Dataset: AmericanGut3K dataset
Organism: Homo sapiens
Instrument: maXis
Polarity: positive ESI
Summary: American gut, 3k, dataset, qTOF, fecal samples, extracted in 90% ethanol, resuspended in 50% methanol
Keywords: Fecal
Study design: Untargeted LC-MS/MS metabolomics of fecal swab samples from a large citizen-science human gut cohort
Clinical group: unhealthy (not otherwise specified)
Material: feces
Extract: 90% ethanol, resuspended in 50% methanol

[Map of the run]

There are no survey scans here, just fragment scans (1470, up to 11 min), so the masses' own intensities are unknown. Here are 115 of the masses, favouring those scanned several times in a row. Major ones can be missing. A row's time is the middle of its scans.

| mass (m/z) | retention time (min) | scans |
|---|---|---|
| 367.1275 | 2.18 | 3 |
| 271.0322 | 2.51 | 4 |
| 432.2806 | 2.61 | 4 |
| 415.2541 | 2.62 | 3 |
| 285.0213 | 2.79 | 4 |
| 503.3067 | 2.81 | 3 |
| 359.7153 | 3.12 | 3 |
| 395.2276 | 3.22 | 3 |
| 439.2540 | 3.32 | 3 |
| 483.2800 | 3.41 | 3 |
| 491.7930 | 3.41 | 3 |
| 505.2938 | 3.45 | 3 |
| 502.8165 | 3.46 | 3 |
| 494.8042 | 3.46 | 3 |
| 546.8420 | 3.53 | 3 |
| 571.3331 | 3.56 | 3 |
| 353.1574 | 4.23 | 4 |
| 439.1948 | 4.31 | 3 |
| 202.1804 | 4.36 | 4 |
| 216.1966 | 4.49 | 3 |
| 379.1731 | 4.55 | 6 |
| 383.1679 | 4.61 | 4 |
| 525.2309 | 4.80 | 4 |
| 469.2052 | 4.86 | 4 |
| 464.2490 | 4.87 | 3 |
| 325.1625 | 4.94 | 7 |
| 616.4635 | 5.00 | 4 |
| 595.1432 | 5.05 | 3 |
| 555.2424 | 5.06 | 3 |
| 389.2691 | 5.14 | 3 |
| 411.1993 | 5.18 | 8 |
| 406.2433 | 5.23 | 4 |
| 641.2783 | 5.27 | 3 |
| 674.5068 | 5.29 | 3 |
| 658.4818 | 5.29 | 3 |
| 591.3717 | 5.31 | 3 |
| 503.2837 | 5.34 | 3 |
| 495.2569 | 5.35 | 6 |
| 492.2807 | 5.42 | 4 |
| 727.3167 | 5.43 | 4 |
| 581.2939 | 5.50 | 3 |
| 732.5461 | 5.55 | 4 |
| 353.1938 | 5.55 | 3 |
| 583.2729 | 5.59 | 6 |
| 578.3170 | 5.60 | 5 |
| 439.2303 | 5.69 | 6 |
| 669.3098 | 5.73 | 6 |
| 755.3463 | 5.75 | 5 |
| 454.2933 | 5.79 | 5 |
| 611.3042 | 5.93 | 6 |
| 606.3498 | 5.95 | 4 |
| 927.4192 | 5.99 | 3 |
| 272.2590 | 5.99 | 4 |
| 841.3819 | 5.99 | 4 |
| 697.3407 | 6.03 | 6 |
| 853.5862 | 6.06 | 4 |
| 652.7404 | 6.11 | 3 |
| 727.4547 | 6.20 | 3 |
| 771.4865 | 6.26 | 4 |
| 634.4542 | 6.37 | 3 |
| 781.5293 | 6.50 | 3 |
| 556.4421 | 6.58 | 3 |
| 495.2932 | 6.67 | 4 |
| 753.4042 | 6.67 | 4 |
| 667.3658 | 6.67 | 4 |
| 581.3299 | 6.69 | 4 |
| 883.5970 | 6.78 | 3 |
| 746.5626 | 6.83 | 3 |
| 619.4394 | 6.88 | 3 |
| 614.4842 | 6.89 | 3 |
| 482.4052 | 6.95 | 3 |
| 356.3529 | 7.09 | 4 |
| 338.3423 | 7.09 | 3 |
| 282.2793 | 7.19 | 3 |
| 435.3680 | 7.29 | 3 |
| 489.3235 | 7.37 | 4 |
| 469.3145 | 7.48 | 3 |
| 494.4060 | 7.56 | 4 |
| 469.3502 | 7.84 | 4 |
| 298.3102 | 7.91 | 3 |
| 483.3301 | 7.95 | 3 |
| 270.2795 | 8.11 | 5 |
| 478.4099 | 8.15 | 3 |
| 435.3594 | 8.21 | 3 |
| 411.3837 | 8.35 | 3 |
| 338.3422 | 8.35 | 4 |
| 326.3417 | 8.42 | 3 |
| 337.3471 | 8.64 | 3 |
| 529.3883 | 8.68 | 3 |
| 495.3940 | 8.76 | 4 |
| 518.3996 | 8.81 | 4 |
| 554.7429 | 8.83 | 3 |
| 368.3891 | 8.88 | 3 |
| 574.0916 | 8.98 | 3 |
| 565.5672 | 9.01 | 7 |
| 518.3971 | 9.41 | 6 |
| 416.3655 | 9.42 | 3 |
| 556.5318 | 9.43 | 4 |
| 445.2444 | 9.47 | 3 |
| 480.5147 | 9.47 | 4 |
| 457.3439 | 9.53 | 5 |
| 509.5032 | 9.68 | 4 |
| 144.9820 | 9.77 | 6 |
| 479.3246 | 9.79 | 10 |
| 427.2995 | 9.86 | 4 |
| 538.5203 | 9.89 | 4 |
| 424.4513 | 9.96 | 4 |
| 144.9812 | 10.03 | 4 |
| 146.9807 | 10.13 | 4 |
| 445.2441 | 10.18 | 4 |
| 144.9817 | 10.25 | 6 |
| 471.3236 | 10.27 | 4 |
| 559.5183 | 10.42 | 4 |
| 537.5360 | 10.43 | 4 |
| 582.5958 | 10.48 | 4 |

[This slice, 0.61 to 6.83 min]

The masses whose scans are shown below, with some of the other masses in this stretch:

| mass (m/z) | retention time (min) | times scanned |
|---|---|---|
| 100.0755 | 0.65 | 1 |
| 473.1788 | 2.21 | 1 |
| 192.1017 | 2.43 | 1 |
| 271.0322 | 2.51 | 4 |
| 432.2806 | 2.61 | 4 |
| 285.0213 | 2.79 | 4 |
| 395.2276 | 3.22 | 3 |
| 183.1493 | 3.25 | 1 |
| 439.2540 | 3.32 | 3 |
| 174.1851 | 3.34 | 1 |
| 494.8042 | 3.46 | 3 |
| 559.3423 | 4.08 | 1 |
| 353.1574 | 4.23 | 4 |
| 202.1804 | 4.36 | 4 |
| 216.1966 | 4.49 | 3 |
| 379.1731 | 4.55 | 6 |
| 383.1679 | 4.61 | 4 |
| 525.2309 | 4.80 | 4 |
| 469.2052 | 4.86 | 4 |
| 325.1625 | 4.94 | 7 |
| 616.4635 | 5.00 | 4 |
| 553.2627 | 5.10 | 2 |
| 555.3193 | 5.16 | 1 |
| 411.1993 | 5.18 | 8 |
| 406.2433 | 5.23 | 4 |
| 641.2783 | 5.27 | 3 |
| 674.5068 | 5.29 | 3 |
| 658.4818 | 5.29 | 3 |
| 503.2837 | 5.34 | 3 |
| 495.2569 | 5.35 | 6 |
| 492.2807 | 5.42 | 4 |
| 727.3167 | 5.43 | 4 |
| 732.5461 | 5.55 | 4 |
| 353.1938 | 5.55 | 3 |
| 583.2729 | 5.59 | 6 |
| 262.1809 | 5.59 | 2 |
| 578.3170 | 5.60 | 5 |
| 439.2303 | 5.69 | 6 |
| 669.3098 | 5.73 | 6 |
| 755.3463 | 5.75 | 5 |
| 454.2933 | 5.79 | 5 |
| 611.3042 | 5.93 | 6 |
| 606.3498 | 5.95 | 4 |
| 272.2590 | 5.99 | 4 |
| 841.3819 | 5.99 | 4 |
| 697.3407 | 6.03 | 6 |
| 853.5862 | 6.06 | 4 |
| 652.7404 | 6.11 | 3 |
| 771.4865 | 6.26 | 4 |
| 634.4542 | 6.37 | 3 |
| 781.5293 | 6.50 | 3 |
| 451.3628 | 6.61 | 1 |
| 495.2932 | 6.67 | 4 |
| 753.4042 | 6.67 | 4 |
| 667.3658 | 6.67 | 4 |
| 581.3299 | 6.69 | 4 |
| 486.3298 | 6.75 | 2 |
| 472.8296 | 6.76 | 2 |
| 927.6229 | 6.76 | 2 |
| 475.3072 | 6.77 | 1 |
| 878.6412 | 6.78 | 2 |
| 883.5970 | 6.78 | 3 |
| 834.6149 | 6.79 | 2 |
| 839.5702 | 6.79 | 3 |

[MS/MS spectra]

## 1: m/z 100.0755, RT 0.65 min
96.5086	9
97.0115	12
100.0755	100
Ion formula probably C5H10NO+. A better scan would help confirm this.

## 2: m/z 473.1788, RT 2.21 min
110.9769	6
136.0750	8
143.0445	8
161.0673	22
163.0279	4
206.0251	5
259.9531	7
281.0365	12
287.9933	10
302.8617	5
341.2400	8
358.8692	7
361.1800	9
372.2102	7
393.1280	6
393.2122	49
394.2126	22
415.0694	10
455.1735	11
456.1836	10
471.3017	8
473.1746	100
Mass differences fit HPO3 to 393.2122. Small ions: 143.0445 C5H7N2O3+.

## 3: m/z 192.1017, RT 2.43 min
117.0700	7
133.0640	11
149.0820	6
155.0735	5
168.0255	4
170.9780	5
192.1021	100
Ion formula C11H14NO2+; adduct and structure open.
Fragment ions: 117.0700: C9H9+ (loss of C2H5NO2); 133.0640: C9H9O+ (loss of C2H5NO); 155.0735: C11H9N+•; 192.1021: C11H14NO2+ (precursor)

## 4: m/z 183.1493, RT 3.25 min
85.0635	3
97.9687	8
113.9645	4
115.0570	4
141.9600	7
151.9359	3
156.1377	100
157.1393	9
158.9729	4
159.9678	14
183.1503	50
Likely formula C10H18N2O ([M+H]+, ion C10H19N2O+).
Fragment ions: 156.1377: C9H18NO+ (loss of HCN); 183.1503: C10H19N2O+ (precursor)

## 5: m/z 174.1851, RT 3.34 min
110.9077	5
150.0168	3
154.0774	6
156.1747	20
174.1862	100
Likely formula C10H23NO ([M+H]+, ion C10H24NO+).
Fragment ions: 156.1747: C10H22N+ (loss of H2O); 174.1862: C10H24NO+ (precursor)
Possible structures for C10H23NO [M+H]+ (probability): 10-aminodecan-1-ol, NCCCCCCCCCCO (0.10); not listed (0.90)

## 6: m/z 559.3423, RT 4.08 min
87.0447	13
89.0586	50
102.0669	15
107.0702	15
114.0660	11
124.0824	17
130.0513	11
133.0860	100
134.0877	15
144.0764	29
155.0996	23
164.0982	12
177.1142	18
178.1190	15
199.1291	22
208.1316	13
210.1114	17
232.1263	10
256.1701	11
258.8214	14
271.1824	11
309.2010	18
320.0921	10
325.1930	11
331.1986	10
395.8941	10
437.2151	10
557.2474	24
Ion formula probably C29H52O8P+. A better scan would help confirm this.

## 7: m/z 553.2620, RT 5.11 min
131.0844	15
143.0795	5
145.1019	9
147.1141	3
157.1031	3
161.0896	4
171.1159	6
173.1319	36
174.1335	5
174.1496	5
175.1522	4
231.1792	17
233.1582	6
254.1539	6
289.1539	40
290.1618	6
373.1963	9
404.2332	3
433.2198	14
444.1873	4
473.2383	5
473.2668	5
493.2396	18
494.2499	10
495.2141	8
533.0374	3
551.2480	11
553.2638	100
Likely formula C26H42O11 ([M+Na]+, ion C26H42NaO11+).
Fragment ions: 131.0844: C10H11+; 145.1019: C11H13+; 171.1159: C13H15+; 173.1319: C13H17+; 373.1963: C20H30NaO5+; 473.2383: C23H37O10+ (loss of C3H5NaO); 493.2396: C24H38NaO9+ (loss of C2H4O2); 553.2638: C26H42NaO11+ (precursor)

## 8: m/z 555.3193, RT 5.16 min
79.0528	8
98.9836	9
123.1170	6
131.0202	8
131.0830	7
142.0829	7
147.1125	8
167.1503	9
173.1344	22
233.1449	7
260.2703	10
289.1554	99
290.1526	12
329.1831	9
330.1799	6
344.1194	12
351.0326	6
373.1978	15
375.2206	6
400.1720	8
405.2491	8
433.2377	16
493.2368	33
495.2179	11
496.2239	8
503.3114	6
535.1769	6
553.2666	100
Ion formula probably C24H54NaO8P2+. This ion alone may not settle the call.

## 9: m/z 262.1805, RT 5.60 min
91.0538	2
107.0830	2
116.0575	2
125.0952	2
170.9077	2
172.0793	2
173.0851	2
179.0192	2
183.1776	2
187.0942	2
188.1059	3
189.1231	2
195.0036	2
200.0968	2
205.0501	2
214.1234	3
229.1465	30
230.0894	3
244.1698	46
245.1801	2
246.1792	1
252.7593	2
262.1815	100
Ion formula C16H24NO2+; adduct and structure open.
Fragment ions: 125.0952: C8H13O+; 188.1059: C12H14NO+ (loss of C4H10O); 214.1234: C14H16NO+; 229.1465: C15H19NO+•; 244.1698: C16H22NO+ (loss of H2O); 262.1815: C16H24NO2+ (precursor)

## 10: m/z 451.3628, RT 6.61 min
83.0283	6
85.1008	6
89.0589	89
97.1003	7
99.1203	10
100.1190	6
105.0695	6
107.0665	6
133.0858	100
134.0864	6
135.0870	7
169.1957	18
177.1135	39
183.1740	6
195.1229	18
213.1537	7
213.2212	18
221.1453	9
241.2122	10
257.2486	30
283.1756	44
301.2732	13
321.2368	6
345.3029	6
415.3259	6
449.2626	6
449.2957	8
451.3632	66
Likely formula C24H50O7 ([M+H]+, ion C24H51O7+). Class: Organooxygen compounds.
Fragment ions: 85.1008: C6H13+; 97.1003: C7H13+; 105.0695: C8H9+; 169.1957: C12H25+; 183.1740: C12H23O+; 195.1229: C8H19O5+; 213.2212: C14H29O+; 257.2486: C16H33O2+; 283.1756: C12H27O7+; 301.2732: C18H37O3+; 451.3632: C24H51O7+ (precursor)
Possible structures for C24H50O7 [M+H]+ (probability): Hexaethylene glycol monododecyl ether, CCCCCCCCCCCCOCCOCCOCCOCCOCCOCCO (0.46); not listed (0.54)

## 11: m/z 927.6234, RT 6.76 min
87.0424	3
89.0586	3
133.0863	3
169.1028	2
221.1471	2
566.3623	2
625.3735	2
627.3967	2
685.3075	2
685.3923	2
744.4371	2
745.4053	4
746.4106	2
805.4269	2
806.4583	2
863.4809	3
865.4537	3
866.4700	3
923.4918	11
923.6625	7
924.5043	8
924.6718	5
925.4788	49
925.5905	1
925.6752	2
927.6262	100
Small ions: 89.0586 C4H9O2+.

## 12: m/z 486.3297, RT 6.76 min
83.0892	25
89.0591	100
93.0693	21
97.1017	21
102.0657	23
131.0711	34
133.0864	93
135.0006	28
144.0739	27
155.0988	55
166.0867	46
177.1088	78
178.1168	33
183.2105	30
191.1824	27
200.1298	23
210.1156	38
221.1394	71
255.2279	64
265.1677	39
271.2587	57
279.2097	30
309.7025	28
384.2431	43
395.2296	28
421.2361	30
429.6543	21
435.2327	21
Small ions: 166.0867 C9H12NO2+, 102.0657 C3H8N3O+, 97.1017 C7H13+, 93.0693 C7H9+, 89.0591 C4H9O2+. Commonly read as 89.0591 (polyethylene glycol unit), though other structures fit.

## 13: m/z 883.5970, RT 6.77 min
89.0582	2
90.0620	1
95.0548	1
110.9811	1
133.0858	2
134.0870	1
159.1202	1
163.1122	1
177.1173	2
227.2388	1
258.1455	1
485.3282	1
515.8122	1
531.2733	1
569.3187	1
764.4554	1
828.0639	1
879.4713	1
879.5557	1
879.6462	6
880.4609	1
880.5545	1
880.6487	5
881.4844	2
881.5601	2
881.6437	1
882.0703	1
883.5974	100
Ion formula probably C43H88NaO16+. This ion alone may not settle the call.

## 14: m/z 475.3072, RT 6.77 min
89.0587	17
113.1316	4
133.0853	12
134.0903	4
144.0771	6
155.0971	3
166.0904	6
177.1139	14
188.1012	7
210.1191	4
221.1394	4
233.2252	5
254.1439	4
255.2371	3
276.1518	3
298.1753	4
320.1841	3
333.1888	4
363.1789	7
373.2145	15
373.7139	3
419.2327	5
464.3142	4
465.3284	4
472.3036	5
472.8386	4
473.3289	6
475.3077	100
Small ions: 113.1316 C8H17+, 89.0587 C4H9O2+. Commonly read as 89.0587 (polyethylene glycol unit), though other structures fit.

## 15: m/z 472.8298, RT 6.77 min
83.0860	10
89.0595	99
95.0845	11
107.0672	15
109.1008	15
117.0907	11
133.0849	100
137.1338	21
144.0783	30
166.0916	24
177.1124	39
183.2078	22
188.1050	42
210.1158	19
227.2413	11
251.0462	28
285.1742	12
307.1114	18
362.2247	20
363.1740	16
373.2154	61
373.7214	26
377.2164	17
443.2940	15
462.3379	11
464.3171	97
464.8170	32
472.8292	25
Small ions: 109.1008 C8H13+, 89.0595 C4H9O2+, 83.0860 C6H11+. Commonly read as 89.0595 (polyethylene glycol unit), though other structures fit.

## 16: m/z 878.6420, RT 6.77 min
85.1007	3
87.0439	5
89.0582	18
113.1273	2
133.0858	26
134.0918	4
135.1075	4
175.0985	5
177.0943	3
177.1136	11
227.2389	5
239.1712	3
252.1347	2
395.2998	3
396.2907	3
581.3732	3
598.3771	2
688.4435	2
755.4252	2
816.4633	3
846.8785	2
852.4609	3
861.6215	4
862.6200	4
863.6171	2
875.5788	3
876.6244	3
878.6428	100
Ion formula probably C43H92NO16+.

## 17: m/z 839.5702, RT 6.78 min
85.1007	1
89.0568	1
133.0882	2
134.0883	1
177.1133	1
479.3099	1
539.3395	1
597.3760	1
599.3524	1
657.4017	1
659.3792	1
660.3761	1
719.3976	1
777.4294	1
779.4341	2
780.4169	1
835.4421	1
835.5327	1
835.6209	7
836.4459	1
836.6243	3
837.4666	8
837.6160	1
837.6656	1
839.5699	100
Ion formula probably C41H84NaO15+. This ion alone may not settle the call.

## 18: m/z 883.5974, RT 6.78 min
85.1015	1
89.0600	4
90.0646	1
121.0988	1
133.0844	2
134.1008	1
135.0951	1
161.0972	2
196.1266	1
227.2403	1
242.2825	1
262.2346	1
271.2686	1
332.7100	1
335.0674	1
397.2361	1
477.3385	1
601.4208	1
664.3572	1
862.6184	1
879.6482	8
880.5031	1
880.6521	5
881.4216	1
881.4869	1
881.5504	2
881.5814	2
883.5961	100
Ion formula probably C43H88NaO16+. This ion alone may not settle the call.

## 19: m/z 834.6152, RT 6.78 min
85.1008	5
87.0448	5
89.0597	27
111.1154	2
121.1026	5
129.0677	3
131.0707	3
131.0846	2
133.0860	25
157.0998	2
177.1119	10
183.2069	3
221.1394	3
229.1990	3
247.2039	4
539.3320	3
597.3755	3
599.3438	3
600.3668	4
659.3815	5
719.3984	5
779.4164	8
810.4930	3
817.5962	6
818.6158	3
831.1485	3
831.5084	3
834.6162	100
Ion formula probably C41H88NO15+.
Fragment ions: 85.1008: C6H13+; 87.0448: C4H7O2+; 89.0597: C4H9O2+; 131.0707: C6H11O3+; 131.0846: C10H11+; 157.0998: C12H13+; 221.1394: C13H19NO2+•; 247.2039: C17H27O+; 834.6162: C41H88NO15+ (precursor)
Possible structures for C41H84O15 [M+NH4]+ (probability): CCCCCCCCCCCCCOCCOCCOCCOCCOCCOCCOCCOCCOCCOCCOCCOCCOCCOCCO (0.29); not listed (0.71)

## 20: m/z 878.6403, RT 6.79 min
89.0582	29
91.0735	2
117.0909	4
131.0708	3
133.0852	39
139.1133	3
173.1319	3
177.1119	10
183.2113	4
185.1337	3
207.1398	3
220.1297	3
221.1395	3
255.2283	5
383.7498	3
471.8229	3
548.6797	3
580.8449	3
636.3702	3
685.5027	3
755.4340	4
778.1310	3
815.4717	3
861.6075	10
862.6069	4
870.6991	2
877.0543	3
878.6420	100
Ion formula probably C43H92NO16+.
Fragment ions: 117.0909: C6H13O2+; 131.0708: C6H11O3+; 173.1319: C13H17+; 183.2113: C13H27+; 861.6075: C43H89O16+ (loss of NH3); 862.6069: C42H88NO16+ (loss of CH4); 878.6420: C43H92NO16+ (precursor)
Possible structures for C43H88O16 [M+NH4]+ (probability): CCCCCCCCCCCCCOCCOCCOCCOCCOCCOCCOCCOCCOCCOCCOCCOCCOCCOCCOCCO (0.29); not listed (0.71)

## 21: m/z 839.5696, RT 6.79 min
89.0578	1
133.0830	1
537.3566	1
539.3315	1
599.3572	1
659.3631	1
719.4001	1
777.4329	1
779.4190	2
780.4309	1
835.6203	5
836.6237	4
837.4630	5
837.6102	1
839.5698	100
Ion formula probably C41H84NaO15+. This ion alone may not settle the call.

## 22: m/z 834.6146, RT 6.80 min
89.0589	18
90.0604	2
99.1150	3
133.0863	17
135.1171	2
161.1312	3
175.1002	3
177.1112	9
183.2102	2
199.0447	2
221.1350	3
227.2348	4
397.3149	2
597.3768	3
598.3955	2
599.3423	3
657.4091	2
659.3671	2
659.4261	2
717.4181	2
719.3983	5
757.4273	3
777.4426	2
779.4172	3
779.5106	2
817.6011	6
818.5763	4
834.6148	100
Ion formula probably C41H88NO15+.

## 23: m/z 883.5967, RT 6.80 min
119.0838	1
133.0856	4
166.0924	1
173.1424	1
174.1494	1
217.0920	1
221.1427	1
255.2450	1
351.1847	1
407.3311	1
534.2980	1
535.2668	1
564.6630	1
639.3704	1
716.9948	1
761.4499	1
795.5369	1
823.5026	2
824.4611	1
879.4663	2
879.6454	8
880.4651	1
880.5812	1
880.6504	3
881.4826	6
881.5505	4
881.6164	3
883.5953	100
Ion formula probably C43H88NaO16+. This ion alone may not settle the call.

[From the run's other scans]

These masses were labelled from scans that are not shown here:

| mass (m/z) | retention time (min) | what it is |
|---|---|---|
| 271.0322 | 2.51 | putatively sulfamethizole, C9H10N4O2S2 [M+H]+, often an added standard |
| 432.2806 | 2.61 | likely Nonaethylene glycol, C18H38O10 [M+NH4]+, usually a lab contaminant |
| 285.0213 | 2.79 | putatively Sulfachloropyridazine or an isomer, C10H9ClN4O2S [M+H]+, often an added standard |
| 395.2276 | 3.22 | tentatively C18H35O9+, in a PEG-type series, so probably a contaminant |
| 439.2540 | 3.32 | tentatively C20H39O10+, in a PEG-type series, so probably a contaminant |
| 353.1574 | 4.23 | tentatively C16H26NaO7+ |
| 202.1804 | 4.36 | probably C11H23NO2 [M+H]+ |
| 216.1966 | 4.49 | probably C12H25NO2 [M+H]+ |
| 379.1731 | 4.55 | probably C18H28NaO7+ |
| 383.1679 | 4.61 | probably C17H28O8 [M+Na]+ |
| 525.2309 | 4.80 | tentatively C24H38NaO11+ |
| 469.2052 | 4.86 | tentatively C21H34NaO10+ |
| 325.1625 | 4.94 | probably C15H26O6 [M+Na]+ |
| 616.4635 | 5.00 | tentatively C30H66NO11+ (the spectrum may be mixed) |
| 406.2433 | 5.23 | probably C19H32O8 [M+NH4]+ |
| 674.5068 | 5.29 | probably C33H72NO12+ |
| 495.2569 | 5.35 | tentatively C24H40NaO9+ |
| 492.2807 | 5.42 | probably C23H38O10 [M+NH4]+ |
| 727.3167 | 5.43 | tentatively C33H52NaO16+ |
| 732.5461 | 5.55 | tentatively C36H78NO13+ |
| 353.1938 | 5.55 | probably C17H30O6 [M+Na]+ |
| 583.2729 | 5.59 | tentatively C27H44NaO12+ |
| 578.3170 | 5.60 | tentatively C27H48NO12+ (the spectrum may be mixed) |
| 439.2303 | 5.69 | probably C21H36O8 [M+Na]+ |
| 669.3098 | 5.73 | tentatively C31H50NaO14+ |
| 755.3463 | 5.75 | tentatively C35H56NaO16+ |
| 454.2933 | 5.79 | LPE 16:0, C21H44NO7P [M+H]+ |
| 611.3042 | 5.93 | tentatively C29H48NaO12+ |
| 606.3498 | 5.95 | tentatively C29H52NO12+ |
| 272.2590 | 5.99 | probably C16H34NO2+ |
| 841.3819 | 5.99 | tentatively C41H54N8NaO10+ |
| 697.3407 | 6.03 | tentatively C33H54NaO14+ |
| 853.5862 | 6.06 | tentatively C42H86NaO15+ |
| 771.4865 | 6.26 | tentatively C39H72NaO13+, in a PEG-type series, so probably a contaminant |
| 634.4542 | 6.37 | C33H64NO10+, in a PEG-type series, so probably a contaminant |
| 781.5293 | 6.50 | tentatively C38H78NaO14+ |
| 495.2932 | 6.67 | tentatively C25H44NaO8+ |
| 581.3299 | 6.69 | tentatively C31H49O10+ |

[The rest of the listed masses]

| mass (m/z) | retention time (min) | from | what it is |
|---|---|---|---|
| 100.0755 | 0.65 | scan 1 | tentatively C5H10NO+ |
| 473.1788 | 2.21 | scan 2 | not assigned |
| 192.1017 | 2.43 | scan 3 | C11H14NO2+ |
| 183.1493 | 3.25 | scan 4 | probably C10H18N2O [M+H]+ |
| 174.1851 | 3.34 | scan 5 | probably C10H23NO [M+H]+ |
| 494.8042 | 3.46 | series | likely a PEG-type polymer or detergent, in a series with steps of C2H4O |
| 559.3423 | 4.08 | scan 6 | tentatively C29H52O8P+ |
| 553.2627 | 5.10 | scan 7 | probably C26H42O11 [M+Na]+ |
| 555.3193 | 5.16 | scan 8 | tentatively C24H54NaO8P2+ |
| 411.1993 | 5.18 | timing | probably [M+Na]+ of the molecule that gives 406.2433 (C19H32O8) |
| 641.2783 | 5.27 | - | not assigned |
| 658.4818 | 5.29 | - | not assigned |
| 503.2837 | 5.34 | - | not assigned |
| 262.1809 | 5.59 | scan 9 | C16H24NO2+ |
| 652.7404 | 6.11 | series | likely a PEG-type polymer or detergent, in a series with steps of C2H4O |
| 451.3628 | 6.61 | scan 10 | probably C24H50O7 [M+H]+ |
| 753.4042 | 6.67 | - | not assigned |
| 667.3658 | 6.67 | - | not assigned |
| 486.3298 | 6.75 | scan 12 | not assigned |
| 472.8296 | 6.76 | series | likely a PEG-type polymer or detergent, in a series with steps of C2H4O |
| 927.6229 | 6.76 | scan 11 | not assigned |
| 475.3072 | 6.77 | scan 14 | not assigned |
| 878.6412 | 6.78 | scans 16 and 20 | tentatively C43H92NO16+, in a PEG-type series, so probably a contaminant |
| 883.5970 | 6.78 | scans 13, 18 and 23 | tentatively C43H88NaO16+ |
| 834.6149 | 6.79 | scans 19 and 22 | tentatively C41H88NO15+, in a PEG-type series, so probably a contaminant |
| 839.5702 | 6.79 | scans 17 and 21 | tentatively C41H84NaO15+ |

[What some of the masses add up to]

- At 5.23 min, 2 masses probably come from one molecule, C19H32O8: 406.2433 [M+NH4]+ and 411.1993 [M+Na]+.